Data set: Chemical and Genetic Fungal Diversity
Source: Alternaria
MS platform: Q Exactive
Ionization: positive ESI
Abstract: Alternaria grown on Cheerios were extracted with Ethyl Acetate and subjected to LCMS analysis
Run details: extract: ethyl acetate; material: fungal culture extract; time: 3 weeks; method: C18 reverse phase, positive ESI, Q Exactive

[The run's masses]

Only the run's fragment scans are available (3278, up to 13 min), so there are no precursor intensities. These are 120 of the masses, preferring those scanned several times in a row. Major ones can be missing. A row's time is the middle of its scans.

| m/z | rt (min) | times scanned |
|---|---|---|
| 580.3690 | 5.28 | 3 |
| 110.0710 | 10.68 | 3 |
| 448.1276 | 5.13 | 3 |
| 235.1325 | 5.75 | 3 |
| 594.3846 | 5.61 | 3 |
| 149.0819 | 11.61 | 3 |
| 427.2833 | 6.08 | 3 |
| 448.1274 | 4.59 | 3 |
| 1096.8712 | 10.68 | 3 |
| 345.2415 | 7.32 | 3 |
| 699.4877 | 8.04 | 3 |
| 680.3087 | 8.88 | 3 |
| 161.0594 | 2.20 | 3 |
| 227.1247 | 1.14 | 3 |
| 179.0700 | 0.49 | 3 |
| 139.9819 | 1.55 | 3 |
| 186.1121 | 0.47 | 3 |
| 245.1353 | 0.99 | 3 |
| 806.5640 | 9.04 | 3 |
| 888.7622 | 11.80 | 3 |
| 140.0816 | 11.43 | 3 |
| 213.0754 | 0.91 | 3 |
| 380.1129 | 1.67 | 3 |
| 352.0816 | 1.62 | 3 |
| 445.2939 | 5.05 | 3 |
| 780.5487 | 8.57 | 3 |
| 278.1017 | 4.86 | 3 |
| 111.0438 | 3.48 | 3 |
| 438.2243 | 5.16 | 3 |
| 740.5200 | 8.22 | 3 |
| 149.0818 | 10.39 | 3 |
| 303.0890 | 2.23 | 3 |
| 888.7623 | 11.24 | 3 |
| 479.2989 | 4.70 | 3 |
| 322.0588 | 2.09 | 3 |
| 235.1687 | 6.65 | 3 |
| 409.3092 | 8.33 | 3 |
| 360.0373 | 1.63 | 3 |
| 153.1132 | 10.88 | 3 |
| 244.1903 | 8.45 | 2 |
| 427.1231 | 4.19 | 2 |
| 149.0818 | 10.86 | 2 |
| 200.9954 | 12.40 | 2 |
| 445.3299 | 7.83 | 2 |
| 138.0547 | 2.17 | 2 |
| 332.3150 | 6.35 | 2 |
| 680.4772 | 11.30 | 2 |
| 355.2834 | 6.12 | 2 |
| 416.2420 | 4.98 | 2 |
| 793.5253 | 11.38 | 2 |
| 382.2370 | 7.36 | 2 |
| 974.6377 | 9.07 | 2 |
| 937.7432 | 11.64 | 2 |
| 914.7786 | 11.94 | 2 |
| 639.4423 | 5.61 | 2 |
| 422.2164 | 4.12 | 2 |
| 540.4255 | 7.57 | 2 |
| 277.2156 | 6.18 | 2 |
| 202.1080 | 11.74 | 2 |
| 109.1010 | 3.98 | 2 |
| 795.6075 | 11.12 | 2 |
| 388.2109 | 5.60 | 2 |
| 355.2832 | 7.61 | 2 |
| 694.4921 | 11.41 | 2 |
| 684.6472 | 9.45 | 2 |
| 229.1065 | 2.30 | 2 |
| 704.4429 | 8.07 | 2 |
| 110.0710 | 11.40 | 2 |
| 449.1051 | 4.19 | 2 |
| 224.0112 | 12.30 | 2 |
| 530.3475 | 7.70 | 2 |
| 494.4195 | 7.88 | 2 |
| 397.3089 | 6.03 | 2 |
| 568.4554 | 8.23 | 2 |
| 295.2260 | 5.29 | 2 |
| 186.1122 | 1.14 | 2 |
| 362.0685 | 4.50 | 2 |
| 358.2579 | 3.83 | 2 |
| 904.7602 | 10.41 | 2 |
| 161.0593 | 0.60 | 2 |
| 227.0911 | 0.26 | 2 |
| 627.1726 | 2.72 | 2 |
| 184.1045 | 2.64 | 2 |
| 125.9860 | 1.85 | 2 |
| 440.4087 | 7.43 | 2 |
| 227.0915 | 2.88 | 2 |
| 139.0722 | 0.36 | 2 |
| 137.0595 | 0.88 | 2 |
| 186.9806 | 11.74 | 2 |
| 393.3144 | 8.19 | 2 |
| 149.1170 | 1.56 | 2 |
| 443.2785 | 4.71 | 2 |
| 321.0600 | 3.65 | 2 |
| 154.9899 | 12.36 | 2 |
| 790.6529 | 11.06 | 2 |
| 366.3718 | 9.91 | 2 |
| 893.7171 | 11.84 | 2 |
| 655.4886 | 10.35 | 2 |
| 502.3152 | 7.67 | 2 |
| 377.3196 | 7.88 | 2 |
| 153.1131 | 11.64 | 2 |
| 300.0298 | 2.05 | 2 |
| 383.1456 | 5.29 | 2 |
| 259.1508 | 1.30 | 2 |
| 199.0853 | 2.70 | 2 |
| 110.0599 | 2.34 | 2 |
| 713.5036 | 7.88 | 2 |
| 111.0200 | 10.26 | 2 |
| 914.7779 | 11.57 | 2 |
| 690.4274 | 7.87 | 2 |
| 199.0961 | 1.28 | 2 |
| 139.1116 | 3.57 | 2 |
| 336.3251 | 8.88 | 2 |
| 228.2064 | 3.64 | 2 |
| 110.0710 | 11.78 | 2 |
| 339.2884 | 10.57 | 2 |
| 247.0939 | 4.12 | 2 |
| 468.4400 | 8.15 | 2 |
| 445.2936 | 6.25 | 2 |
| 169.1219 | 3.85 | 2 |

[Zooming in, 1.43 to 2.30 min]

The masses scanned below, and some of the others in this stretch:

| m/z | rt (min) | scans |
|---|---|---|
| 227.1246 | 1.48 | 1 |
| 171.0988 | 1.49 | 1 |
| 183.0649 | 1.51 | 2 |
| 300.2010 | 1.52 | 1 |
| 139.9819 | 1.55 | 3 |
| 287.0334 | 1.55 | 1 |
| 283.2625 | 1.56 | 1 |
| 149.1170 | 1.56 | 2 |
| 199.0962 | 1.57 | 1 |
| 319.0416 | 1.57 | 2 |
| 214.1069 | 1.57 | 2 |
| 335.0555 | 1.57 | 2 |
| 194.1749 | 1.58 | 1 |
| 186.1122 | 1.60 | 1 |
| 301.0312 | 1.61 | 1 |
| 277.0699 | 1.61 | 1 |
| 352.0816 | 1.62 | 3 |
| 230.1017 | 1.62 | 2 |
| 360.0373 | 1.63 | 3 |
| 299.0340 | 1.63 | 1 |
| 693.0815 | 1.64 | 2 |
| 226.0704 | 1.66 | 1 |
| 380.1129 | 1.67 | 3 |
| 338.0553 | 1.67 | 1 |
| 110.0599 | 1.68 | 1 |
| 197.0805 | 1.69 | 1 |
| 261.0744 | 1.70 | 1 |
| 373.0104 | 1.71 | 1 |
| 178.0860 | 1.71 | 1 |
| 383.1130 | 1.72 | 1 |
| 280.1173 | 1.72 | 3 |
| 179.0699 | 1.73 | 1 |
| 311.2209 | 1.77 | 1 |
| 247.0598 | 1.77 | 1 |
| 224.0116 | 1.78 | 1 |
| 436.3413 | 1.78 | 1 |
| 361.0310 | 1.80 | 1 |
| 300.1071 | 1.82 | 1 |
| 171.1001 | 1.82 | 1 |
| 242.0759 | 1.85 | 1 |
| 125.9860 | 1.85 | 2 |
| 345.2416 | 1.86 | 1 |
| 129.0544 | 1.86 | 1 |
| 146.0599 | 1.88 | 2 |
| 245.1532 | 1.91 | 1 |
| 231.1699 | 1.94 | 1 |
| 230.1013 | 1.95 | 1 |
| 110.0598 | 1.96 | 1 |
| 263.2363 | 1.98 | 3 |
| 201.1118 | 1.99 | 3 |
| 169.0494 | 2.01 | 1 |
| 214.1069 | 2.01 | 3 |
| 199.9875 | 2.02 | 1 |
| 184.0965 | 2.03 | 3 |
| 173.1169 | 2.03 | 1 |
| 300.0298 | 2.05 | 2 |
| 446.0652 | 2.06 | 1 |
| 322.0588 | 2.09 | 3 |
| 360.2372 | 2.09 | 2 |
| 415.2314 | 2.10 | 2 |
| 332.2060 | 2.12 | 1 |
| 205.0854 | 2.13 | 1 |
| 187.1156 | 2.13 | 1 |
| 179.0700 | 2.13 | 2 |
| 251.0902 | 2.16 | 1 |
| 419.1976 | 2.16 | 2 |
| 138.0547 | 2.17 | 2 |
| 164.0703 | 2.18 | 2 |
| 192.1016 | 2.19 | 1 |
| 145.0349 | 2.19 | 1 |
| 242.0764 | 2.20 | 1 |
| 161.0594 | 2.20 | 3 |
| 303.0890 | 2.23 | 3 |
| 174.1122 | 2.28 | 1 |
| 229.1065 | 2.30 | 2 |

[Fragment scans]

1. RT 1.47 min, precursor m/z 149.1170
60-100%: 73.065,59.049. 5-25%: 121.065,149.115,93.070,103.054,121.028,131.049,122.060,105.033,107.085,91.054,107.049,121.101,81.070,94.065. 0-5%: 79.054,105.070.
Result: Likely formula C7H16O3 ([M+H]+, ion C7H17O3+). Confidence 0.93. Likely class: Organooxygen compounds.
Peak assignments: 149.115: precursor; 81.070: C6H9+; 79.054: C6H7+; 73.065: C4H9O+ (loss of C3H8O2); 59.049: C3H7O+ (loss of C4H10O2)

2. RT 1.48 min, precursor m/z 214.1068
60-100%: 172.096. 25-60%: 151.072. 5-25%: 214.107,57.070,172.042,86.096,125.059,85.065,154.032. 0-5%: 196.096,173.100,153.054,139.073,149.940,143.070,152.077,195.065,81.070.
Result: The ion is C10H16NO4+. Confidence 1.00.
Peak assignments: 214.107: precursor; 196.096: C10H14NO3+ (loss of H2O); 172.096: C8H14NO3+ (loss of C2H2O); 153.054: C8H9O3+ (loss of C2H7NO); 125.059: C7H9O2+ (loss of C3H7NO2); 86.096: C5H12N+ (loss of C5H4O4); 85.065: C5H9O+ (loss of C5H7NO3); 57.070: C4H9+ (loss of C6H7NO4)

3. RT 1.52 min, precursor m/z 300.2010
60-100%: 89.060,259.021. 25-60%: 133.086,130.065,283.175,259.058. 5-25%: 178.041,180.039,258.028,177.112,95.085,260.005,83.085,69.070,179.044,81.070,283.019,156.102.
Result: The ion is C12H30NO7+. Confidence 0.99.
Peak assignments: 283.175: C12H27O7+ (loss of NH3); 156.102: C8H14NO2+; 133.086: C6H13O3+; 95.085: C7H11+; 89.060: C4H9O2+; 83.085: C6H11+; 81.070: C6H9+; 69.070: C5H9+

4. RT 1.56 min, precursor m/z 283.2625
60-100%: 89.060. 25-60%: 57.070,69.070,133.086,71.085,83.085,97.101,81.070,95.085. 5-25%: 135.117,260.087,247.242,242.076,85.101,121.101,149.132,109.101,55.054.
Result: Likely formula C18H34O2 ([M+H]+, ion C18H35O2+). Confidence 0.79.
Peak assignments: 247.242: C18H31+ (loss of 2 H2O); 149.132: C11H17+; 135.117: C10H15+; 121.101: C9H13+; 109.101: C8H13+ (loss of C10H22O2); 97.101: C7H13+ (loss of C11H22O2); 95.085: C7H11+ (loss of C11H24O2); 85.101: C6H13+ (loss of C12H22O2); 83.085: C6H11+; 81.070: C6H9+; 71.085: C5H11+; 69.070: C5H9+; 57.070: C4H9+; 55.054: C4H7+

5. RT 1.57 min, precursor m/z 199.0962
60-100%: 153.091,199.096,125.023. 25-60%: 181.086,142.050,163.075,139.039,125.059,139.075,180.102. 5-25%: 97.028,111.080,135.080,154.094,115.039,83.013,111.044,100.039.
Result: Likely formula C10H14O4 ([M+H]+, ion C10H15O4+). Confidence 0.96.
Peak assignments: 199.096: precursor; 181.086: C10H13O3+ (loss of H2O); 163.075: C10H11O2+ (loss of 2 H2O); 153.091: C9H13O2+ (loss of CH2O2); 139.075: C8H11O2+ (loss of C2H4O2); 139.039: C7H7O3+ (loss of C3H8O); 135.080: C9H11O+ (loss of CH2O2 + H2O); 125.059: C7H9O2+ (loss of C3H6O2); 125.023: C6H5O3+ (loss of C4H10O); 115.039: C5H7O3+ (loss of C5H8O); 111.080: C7H11O+ (loss of C3H4O3); 111.044: C6H7O2+ (loss of C4H8O2); 97.028: C5H5O2+ (loss of C5H10O2); 83.013: C4H3O2+ (loss of C6H12O2)

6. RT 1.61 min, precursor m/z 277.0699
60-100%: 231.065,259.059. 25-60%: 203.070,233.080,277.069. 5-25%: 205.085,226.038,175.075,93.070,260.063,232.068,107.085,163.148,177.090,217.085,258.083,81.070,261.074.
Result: Likely formula C14H12O6 ([M+H]+, ion C14H13O6+). Confidence 0.95.
Peak assignments: 277.069: precursor; 259.059: C14H11O5+ (loss of H2O); 233.080: C13H13O4+ (loss of CO2); 231.065: C13H11O4+ (loss of CH2O2); 205.085: C12H13O3+ (loss of C2O3); 203.070: C12H11O3+ (loss of C2H2O3); 177.090: C11H13O2+ (loss of C3O4); 175.075: C11H11O2+ (loss of C3H2O4); 93.070: C7H9+ (loss of C7H4O6); 81.070: C6H9+ (loss of C8H4O6)

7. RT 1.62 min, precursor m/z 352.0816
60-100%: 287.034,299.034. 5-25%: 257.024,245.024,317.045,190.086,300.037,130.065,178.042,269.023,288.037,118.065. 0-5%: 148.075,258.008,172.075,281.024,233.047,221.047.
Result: Tentatively CC(=O)Nc1ccc(C(O)C(CO)NC(=O)C(Cl)Cl)cc1 (C13H16Cl2N2O4, [M+NH4]+). Confidence 0.67. Likely class: Benzene and substituted derivatives.
Peak assignments: 317.045: C13H15Cl2N2O3+ (loss of H2O + NH3); 299.034: C13H13Cl2N2O2+ (loss of 2 H2O + NH3); 287.034: C12H13Cl2N2O2+; 269.023: C12H11Cl2N2O+; 258.008: C11H10Cl2NO2+; 257.024: C11H11Cl2N2O+; 245.024: C10H11Cl2N2O+ (loss of C3H9NO3); 190.086: C11H12NO2+; 178.042: C10H9ClN+; 172.075: C11H10NO+; 148.075: C9H10NO+; 130.065: C9H8N+; 118.065: C8H8N+
Candidates for C13H16Cl2N2O4 [M+NH4]+, with the chance of each: CC(=O)Nc1ccc(C(O)C(CO)NC(=O)C(Cl)Cl)cc1, p=0.67; CC(=O)Nc1cccc(C(O)C(CO)NC(=O)C(Cl)Cl)c1 (in silico), p=0.03; something else, p=0.30

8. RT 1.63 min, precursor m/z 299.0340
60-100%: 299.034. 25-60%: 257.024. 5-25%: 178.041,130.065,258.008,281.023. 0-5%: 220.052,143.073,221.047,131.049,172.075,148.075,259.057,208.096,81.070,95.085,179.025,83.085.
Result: Appears at about the same time as scan 7, and the two masses fit one molecule, C13H16Cl2N2O4, as [M+NH4]+ there and [M+H-2H2O]+ here. That would make the ion C13H13Cl2N2O2+.
Peak assignments: 299.034: precursor; 281.023: C13H11Cl2N2O+ (loss of H2O); 258.008: C11H10Cl2NO2+ (loss of C2H3N); 257.024: C11H11Cl2N2O+ (loss of C2H2O); 221.047: C11H10ClN2O+ (loss of C2H3ClO); 220.052: C12H11ClNO+ (loss of CH2ClNO); 179.025: C10H8ClO+ (loss of C3H5ClN2O); 178.041: C10H9ClN+ (loss of C3H4ClNO2); 172.075: C11H10NO+ (loss of C2H3Cl2NO); 148.075: C9H10NO+ (loss of C4H3Cl2NO); 143.073: C10H9N+•; 131.049: C9H7O+ (loss of C4H6Cl2N2O); 130.065: C9H8N+ (loss of C4H5Cl2NO2); 95.085: C7H11+; 83.085: C6H11+; 81.070: C6H9+

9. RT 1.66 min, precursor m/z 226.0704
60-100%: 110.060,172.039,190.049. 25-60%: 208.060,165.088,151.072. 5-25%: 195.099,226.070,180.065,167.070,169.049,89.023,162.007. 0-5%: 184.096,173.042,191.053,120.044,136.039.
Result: Likely formula C10H11NO5 ([M+H]+, ion C10H12NO5+). Confidence 0.99.
Peak assignments: 226.070: precursor; 208.060: C10H10NO4+ (loss of H2O); 190.049: C10H8NO3+ (loss of 2 H2O); 180.065: C9H10NO3+ (loss of CH2O2); 172.039: C10H6NO2+ (loss of 3 H2O); 169.049: C8H9O4+ (loss of C2H3NO); 167.070: C9H11O3+ (loss of CHNO2); 136.039: C7H6NO2+ (loss of C3H6O3); 120.044: C7H6NO+ (loss of C3H6O4); 110.060: C6H8NO+ (loss of C4H4O4); 89.023: C3H5O3+ (loss of C7H7NO2)
Candidates for C10H11NO5 [M+H]+, with the chance of each: O=C(O)CC(O)C(=O)Nc1ccccc1O (in silico), p=0.07; O=C(CC(O)C(=O)O)Nc1ccccc1O (in silico), p=0.03; something else, p=0.90

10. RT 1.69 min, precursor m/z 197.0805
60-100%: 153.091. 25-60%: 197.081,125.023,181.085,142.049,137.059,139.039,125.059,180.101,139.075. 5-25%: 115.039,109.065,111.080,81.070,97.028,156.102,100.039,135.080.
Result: The ion is C10H13O4+. Confidence 0.99.
Peak assignments: 197.081: precursor; 153.091: C9H13O2+ (loss of CO2); 139.075: C8H11O2+ (loss of C2H2O2); 139.039: C7H7O3+ (loss of C3H6O); 137.059: C8H9O2+ (loss of C2H4O2); 135.080: C9H11O+ (loss of CH2O3); 125.059: C7H9O2+ (loss of C3H4O2); 125.023: C6H5O3+ (loss of C4H8O); 115.039: C5H7O3+ (loss of C5H6O); 111.080: C7H11O+ (loss of C3H2O3); 109.065: C7H9O+ (loss of C3H4O3); 97.028: C5H5O2+ (loss of C5H8O2); 81.070: C6H9+ (loss of C4H4O4)

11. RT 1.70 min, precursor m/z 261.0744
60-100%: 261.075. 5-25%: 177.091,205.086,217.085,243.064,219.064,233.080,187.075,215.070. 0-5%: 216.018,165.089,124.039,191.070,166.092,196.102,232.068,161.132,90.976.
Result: The ion is C14H13O5+. Possibly formed in the source. Confidence 0.99.
Peak assignments: 261.075: precursor; 243.064: C14H11O4+ (loss of H2O); 233.080: C13H13O4+ (loss of CO); 219.064: C12H11O4+ (loss of C2H2O); 217.085: C13H13O3+ (loss of CO2); 215.070: C13H11O3+ (loss of CH2O2); 205.086: C12H13O3+ (loss of C2O2); 191.070: C11H11O3+ (loss of C3H2O2); 187.075: C12H11O2+ (loss of C2H2O3); 177.091: C11H13O2+ (loss of C3O3)

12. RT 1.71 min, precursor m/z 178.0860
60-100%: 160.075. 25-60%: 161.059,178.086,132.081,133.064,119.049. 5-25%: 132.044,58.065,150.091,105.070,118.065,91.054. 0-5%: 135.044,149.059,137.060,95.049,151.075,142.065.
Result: The ion is C10H12NO2+. Confidence 1.00.
Peak assignments: 178.086: precursor; 161.059: C10H9O2+ (loss of NH3); 160.075: C10H10NO+ (loss of H2O); 150.091: C9H12NO+ (loss of CO); 149.059: C9H9O2+ (loss of CH3N); 137.060: C8H9O2+ (loss of C2H3N); 135.044: C8H7O2+ (loss of C2H5N); 133.064: C9H9O+ (loss of CH3NO); 132.081: C9H10N+ (loss of CH2O2); 132.044: C8H6NO+ (loss of C2H6O); 119.049: C8H7O+ (loss of C2H5NO); 118.065: C8H8N+ (loss of C2H4O2); 105.070: C8H9+ (loss of C2H3NO2); 95.049: C6H7O+ (loss of C4H5NO); 91.054: C7H7+ (loss of C3H5NO2); 58.065: C3H8N+ (loss of C7H4O2)

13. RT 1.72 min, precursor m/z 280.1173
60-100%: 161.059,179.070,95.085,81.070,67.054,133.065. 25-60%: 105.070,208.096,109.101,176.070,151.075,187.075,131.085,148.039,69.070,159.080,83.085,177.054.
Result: The ion is C14H18NO5+. Confidence 0.98.
Peak assignments: 208.096: C11H14NO3+ (loss of C3H4O2); 187.075: C12H11O2+ (loss of C2H7NO3); 179.070: C10H11O3+ (loss of C4H7NO2); 177.054: C10H9O3+ (loss of C4H9NO2); 176.070: C10H10NO2+ (loss of C4H8O3); 161.059: C10H9O2+ (loss of C4H9NO3); 159.080: C11H11O+ (loss of C3H7NO4); 151.075: C9H11O2+ (loss of C5H7NO3); 148.039: C8H6NO2+ (loss of C6H12O3); 133.065: C9H9O+ (loss of C5H9NO4); 131.085: C10H11+ (loss of C4H7NO5); 109.101: C8H13+ (loss of C6H5NO5); 105.070: C8H9+ (loss of C6H9NO5); 95.085: C7H11+ (loss of C7H7NO5); 83.085: C6H11+ (loss of C8H7NO5); 81.070: C6H9+ (loss of C8H9NO5); 69.070: C5H9+; 67.054: C5H7+

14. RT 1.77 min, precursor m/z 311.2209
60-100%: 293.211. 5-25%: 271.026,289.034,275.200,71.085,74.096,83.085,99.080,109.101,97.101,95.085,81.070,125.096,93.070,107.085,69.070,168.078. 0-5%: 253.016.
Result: The ion is C18H31O4+. Confidence 0.99.
Peak assignments: 293.211: C18H29O3+ (loss of H2O); 275.200: C18H27O2+ (loss of 2 H2O); 125.096: C8H13O+ (loss of C10H18O3); 109.101: C8H13+; 107.085: C8H11+; 99.080: C6H11O+; 97.101: C7H13+; 95.085: C7H11+; 93.070: C7H9+; 83.085: C6H11+; 81.070: C6H9+; 71.085: C5H11+; 69.070: C5H9+

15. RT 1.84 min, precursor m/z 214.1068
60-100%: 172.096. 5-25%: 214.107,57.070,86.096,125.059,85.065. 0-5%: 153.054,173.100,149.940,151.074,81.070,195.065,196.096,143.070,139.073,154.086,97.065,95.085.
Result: Likely formula C10H15NO4 ([M+H]+, ion C10H16NO4+). Confidence 0.80.
Peak assignments: 214.107: precursor; 172.096: C8H14NO3+ (loss of C2H2O); 153.054: C8H9O3+ (loss of C2H7NO); 125.059: C7H9O2+ (loss of C3H7NO2); 86.096: C5H12N+ (loss of C5H4O4); 85.065: C5H9O+ (loss of C5H7NO3); 57.070: C4H9+ (loss of C6H7NO4)

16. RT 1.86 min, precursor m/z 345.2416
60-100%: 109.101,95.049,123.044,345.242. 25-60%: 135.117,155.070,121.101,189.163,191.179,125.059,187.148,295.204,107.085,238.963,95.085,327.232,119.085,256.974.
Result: The ion is C22H33O3+. Confidence 1.00. Likely class: Prenol lipids.
Peak assignments: 345.242: precursor; 327.232: C22H31O2+ (loss of H2O); 295.204: C21H27O+; 191.179: C14H23+ (loss of C8H10O3); 189.163: C14H21+ (loss of C8H12O3); 187.148: C14H19+ (loss of C8H14O3); 155.070: C8H11O3+ (loss of C14H22); 135.117: C10H15+; 125.059: C7H9O2+; 123.044: C7H7O2+; 121.101: C9H13+; 119.085: C9H11+; 109.101: C8H13+; 107.085: C8H11+; 95.085: C7H11+; 95.049: C6H7O+

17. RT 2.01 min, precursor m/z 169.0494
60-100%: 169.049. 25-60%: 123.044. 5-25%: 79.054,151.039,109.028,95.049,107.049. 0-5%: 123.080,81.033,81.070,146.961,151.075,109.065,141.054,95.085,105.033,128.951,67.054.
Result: The ion is C8H9O4+. Confidence 1.00.
Peak assignments: 169.049: precursor; 151.039: C8H7O3+ (loss of H2O); 141.054: C7H9O3+ (loss of CO); 123.044: C7H7O2+ (loss of CH2O2); 109.028: C6H5O2+ (loss of C2H4O2); 107.049: C7H7O+ (loss of CH2O3); 105.033: C7H5O+ (loss of CH2O2 + H2O); 95.049: C6H7O+ (loss of C2H2O3); 81.070: C6H9+ (loss of C2O4); 81.033: C5H5O+ (loss of C3H4O3); 79.054: C6H7+ (loss of C2H2O4); 67.054: C5H7+ (loss of C3H2O4)

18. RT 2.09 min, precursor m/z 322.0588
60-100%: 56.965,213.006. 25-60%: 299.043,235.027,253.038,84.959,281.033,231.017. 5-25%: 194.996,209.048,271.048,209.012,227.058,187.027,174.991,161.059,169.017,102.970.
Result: Reads as calcium adduct ion (CaC13H16NO6+). Confidence 0.72.

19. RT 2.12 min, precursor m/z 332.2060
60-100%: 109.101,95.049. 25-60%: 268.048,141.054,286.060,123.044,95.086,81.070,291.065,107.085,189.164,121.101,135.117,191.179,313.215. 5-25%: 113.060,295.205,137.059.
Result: Likely formula C16H26O6 ([M+NH4]+, ion C16H30NO6+). Confidence 0.82.
Peak assignments: 191.179: C14H23+ (loss of C2H7NO6); 189.164: C14H21+; 141.054: C7H9O3+ (loss of C9H21NO3); 137.059: C8H9O2+; 135.117: C10H15+ (loss of C6H15NO6); 123.044: C7H7O2+; 121.101: C9H13+; 113.060: C6H9O2+; 109.101: C8H13+; 107.085: C8H11+; 95.086: C7H11+; 95.049: C6H7O+; 81.070: C6H9+

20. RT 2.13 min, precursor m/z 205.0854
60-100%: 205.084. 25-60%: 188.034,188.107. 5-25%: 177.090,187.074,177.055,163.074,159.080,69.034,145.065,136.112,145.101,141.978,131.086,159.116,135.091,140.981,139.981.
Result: The ion is C12H13O3+. This scan alone may not settle the call.

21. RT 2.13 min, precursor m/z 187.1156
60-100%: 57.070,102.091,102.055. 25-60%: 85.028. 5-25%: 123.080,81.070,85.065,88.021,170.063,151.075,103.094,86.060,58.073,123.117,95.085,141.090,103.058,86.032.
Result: The ion is C9H16NO3+. What was isolated is the M+1 isotope of that ion. Confidence 0.97.

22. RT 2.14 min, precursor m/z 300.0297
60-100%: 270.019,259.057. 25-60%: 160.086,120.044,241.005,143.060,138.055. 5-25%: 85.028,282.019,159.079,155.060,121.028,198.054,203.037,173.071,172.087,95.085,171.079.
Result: Precursor loses H2O to 282.019, CH2O to 270.019. Low-mass fragments fit 160.086 C9H10N3+, 143.060 C9H7N2+, 138.055 C7H8NO2+, 95.085 C7H11+, 85.028 C4H5O2+. Formula: undetermined. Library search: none.

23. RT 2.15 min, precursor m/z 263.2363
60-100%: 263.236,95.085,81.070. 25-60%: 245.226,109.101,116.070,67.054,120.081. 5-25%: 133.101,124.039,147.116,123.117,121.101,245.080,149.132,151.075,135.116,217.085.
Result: Precursor loses H2O to 245.226. Low-mass fragments fit 149.132 C11H17+, 147.116 C11H15+, 135.116 C10H15+, 133.101 C10H13+, 123.117 C9H15+, 121.101 C9H13+, 109.101 C8H13+, 95.085 C7H11+, 81.070 C6H9+, 67.054 C5H7+. Formula: undetermined. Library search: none.

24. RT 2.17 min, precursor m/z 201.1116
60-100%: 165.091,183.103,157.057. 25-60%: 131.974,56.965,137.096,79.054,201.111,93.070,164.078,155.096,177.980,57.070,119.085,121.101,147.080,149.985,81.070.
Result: Likely formula C10H16O4 ([M+H]+, ion C10H17O4+).

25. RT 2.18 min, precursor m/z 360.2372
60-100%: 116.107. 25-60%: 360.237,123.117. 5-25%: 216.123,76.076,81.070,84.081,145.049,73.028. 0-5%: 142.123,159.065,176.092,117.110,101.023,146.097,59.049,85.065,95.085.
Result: Likely formula C18H33NO6 ([M+H]+, ion C18H34NO6+). Confidence 0.95.
Peak assignments: 360.237: precursor; 216.123: C10H18NO4+ (loss of C8H16O2); 145.049: C6H9O4+; 142.123: C8H16NO+; 123.117: C9H15+; 116.107: C6H14NO+; 84.081: C5H10N+; 81.070: C6H9+; 76.076: C3H10NO+; 73.028: C3H5O2+

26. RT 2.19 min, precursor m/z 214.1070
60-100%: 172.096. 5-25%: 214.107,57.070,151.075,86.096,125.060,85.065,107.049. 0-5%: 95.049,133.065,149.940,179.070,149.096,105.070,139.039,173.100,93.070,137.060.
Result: The ion is C10H16NO4+. Confidence 1.00.
Peak assignments: 214.107: precursor; 179.070: C10H11O3+ (loss of H2O + NH3); 172.096: C8H14NO3+ (loss of C2H2O); 151.075: C9H11O2+ (loss of CH5NO2); 139.039: C7H7O3+ (loss of C3H9NO); 133.065: C9H9O+; 125.060: C7H9O2+ (loss of C3H7NO2); 107.049: C7H7O+ (loss of C3H9NO3); 105.070: C8H9+ (loss of C2H7NO4); 95.049: C6H7O+ (loss of C4H9NO3); 93.070: C7H9+ (loss of C3H7NO4); 85.065: C5H9O+ (loss of C5H7NO3); 57.070: C4H9+ (loss of C6H7NO4)

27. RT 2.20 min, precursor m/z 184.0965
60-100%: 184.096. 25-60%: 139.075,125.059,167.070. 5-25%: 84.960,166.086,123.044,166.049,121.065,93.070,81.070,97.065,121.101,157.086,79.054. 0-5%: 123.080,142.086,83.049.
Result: Likely formula C9H13NO3 ([M+H]+, ion C9H14NO3+). Confidence 0.92.
Peak assignments: 184.096: precursor; 167.070: C9H11O3+ (loss of NH3); 166.086: C9H12NO2+ (loss of H2O); 157.086: C8H13O3+ (loss of HCN); 142.086: C7H12NO2+ (loss of C2H2O); 139.075: C8H11O2+ (loss of CH3NO); 125.059: C7H9O2+ (loss of C2H5NO); 123.080: C8H11O+ (loss of CH3NO2); 123.044: C7H7O2+ (loss of C2H7NO); 121.065: C8H9O+ (loss of CH5NO2); 97.065: C6H9O+ (loss of C3H5NO2); 93.070: C7H9+ (loss of C2H5NO3); 83.049: C5H7O+ (loss of C4H7NO2); 81.070: C6H9+ (loss of C3H5NO3); 79.054: C6H7+ (loss of C3H7NO3)
Candidates for C9H13NO3 [M+H]+, with the chance of each: 3-Aipta, CC(=O)C1=C(O)C(C(C)C)NC1=O, p=0.20; something else, p=0.80

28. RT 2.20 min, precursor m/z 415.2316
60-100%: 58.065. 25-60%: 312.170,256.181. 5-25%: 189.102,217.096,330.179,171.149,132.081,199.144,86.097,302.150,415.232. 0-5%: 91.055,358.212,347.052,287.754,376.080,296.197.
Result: Formula C22H30N4O4, ion [M+H]+. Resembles Tentoxin (CC(C)CC1NC(=O)C(C)N(C)C(=O)CNC(=O)C(=Cc2ccccc2)N(C)C1=O) but not peak for peak; possibly an isomer. Class: Organic acids and derivatives > Carboxylic acids and derivatives.
Peak assignments: 415.232: precursor; 358.212: C20H28N3O3+ (loss of C2H3NO); 312.170: C18H22N3O2+ (loss of C4H9NO2); 302.150: C16H20N3O3+ (loss of C6H11NO); 256.181: C18H24O+•; 217.096: C12H13N2O2+ (loss of C10H18N2O2); 199.144: C10H19N2O2+; 189.102: C11H13N2O+; 171.149: C9H19N2O+; 132.081: C9H10N+; 91.055: C7H7+; 86.097: C5H12N+; 58.065: C3H8N+

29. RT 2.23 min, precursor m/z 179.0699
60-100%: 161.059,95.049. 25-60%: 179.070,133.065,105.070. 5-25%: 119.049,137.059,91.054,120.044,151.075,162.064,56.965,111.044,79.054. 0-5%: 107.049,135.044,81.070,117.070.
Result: The ion is C10H11O3+. Confidence 1.00.
Peak assignments: 179.070: precursor; 161.059: C10H9O2+ (loss of H2O); 151.075: C9H11O2+ (loss of CO); 137.059: C8H9O2+ (loss of C2H2O); 135.044: C8H7O2+ (loss of C2H4O); 133.065: C9H9O+ (loss of CH2O2); 119.049: C8H7O+ (loss of C2H4O2); 111.044: C6H7O2+ (loss of C4H4O); 107.049: C7H7O+ (loss of C3H4O2); 105.070: C8H9+ (loss of C2H2O3); 95.049: C6H7O+ (loss of C4H4O2); 91.054: C7H7+ (loss of C3H4O3); 81.070: C6H9+ (loss of C4H2O3); 79.054: C6H7+ (loss of C4H4O3)

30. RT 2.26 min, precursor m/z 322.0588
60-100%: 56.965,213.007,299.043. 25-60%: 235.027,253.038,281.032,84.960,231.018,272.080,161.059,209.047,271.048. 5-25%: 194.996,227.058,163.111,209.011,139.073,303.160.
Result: Reads as calcium adduct ion (CaC13H16NO6+). Confidence 0.72.

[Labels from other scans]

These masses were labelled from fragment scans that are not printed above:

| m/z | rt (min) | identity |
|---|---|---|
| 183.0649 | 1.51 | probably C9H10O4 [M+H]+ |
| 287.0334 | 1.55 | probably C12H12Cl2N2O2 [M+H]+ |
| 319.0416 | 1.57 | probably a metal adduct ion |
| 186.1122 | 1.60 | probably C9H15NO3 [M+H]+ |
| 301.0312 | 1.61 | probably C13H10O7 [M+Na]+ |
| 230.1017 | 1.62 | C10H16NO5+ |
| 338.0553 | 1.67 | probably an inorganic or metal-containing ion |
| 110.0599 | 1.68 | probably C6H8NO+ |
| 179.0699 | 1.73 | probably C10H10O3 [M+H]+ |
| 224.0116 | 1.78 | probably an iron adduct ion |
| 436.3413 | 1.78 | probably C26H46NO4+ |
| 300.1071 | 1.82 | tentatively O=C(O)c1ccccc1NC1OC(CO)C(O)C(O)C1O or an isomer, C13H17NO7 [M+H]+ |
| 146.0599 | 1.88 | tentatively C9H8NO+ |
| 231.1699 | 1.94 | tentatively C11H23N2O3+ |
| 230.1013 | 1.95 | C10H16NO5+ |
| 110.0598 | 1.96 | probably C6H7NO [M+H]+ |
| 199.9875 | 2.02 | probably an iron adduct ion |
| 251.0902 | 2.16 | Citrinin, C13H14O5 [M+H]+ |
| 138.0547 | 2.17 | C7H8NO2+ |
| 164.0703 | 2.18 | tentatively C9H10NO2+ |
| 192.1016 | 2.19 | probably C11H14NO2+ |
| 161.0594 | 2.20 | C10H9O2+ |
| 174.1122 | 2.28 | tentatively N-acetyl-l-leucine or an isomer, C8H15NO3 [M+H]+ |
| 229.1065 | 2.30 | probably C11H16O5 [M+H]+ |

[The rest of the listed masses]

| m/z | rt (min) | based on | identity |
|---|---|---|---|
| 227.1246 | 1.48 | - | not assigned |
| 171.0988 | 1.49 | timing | probably [M+Na]+ of the molecule that gives 149.1170 (C7H16O3) |
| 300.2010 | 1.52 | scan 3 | C12H30NO7+ |
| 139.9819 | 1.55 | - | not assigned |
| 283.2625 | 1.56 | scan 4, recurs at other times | probably C18H34O2 [M+H]+ (perhaps background, or a peak's tail) |
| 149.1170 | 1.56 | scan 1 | probably C7H16O3 [M+H]+ |
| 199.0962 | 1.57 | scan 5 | probably C10H14O4 [M+H]+ |
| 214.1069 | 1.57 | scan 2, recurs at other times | C10H16NO4+ (perhaps background, or a peak's tail) |
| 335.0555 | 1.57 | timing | probably [M+H]+ of the molecule that gives 352.0816 (tentatively CC(=O)Nc1ccc(C(O)C(CO)NC(=O)C(Cl)Cl)cc1) |
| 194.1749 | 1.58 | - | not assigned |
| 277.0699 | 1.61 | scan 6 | probably C14H12O6 [M+H]+ |
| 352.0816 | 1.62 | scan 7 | tentatively CC(=O)Nc1ccc(C(O)C(CO)NC(=O)C(Cl)Cl)cc1, C13H16Cl2N2O4 [M+NH4]+ |
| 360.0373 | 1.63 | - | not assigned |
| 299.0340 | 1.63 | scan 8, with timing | probably [M+H-2H2O]+ of the molecule that gives 352.0816 (tentatively CC(=O)Nc1ccc(C(O)C(CO)NC(=O)C(Cl)Cl)cc1) |
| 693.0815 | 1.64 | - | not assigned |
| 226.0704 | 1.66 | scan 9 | probably C10H11NO5 [M+H]+ |
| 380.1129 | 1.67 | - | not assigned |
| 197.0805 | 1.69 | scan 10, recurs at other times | C10H13O4+ (perhaps background, or a peak's tail) |
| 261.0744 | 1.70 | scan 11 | C14H13O5+ |
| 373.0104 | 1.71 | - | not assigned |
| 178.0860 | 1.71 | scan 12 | C10H12NO2+ |
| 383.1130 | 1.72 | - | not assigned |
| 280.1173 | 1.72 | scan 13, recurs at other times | C14H18NO5+ (perhaps background, or a peak's tail) |
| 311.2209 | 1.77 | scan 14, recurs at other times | C18H31O4+ (perhaps background, or a peak's tail) |
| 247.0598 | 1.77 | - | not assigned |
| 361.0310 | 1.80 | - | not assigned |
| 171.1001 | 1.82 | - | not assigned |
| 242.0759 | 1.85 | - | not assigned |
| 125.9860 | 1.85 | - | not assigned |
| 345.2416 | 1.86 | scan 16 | C22H33O3+ |
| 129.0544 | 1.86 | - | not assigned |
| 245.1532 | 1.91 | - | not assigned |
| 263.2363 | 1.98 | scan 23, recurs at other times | not assigned (perhaps background, or a peak's tail) |
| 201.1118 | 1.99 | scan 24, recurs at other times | probably C10H16O4 [M+H]+ (perhaps background, or a peak's tail) |
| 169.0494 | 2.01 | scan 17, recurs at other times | C8H9O4+ (perhaps background, or a peak's tail) |
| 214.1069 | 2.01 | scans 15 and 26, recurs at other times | probably C10H15NO4 [M+H]+ (perhaps background, or a peak's tail) |
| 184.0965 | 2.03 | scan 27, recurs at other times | probably C9H13NO3 [M+H]+ (perhaps background, or a peak's tail) |
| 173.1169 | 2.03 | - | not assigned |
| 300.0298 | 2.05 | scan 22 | not assigned |
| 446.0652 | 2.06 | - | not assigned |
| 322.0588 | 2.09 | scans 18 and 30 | probably a calcium adduct ion |
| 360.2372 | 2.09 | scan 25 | probably C18H33NO6 [M+H]+ |
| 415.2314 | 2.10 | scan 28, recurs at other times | tentatively Tentoxin or an isomer, C22H30N4O4 [M+H]+ (perhaps background, or a peak's tail) |
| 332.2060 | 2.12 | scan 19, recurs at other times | probably C16H26O6 [M+NH4]+ (perhaps background, or a peak's tail) |
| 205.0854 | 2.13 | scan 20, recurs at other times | probably C12H13O3+ (perhaps background, or a peak's tail) |
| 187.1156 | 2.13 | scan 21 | perhaps an isotope peak of C9H16NO3+ |
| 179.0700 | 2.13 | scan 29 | C10H11O3+ |
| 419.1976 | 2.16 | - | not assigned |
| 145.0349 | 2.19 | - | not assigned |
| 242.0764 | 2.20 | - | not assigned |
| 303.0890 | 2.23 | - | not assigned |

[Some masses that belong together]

- At 1.56 min, 2 masses probably come from one molecule, C7H16O3: 149.1170 [M+H]+ and 171.0988 [M+Na]+.
- At 1.62 min, 3 masses probably come from one molecule, tentatively CC(=O)Nc1ccc(C(O)C(CO)NC(=O)C(Cl)Cl)cc1 (C13H16Cl2N2O4): 352.0816 [M+NH4]+, 335.0555 [M+H]+ and 299.0340 [M+H-2H2O]+.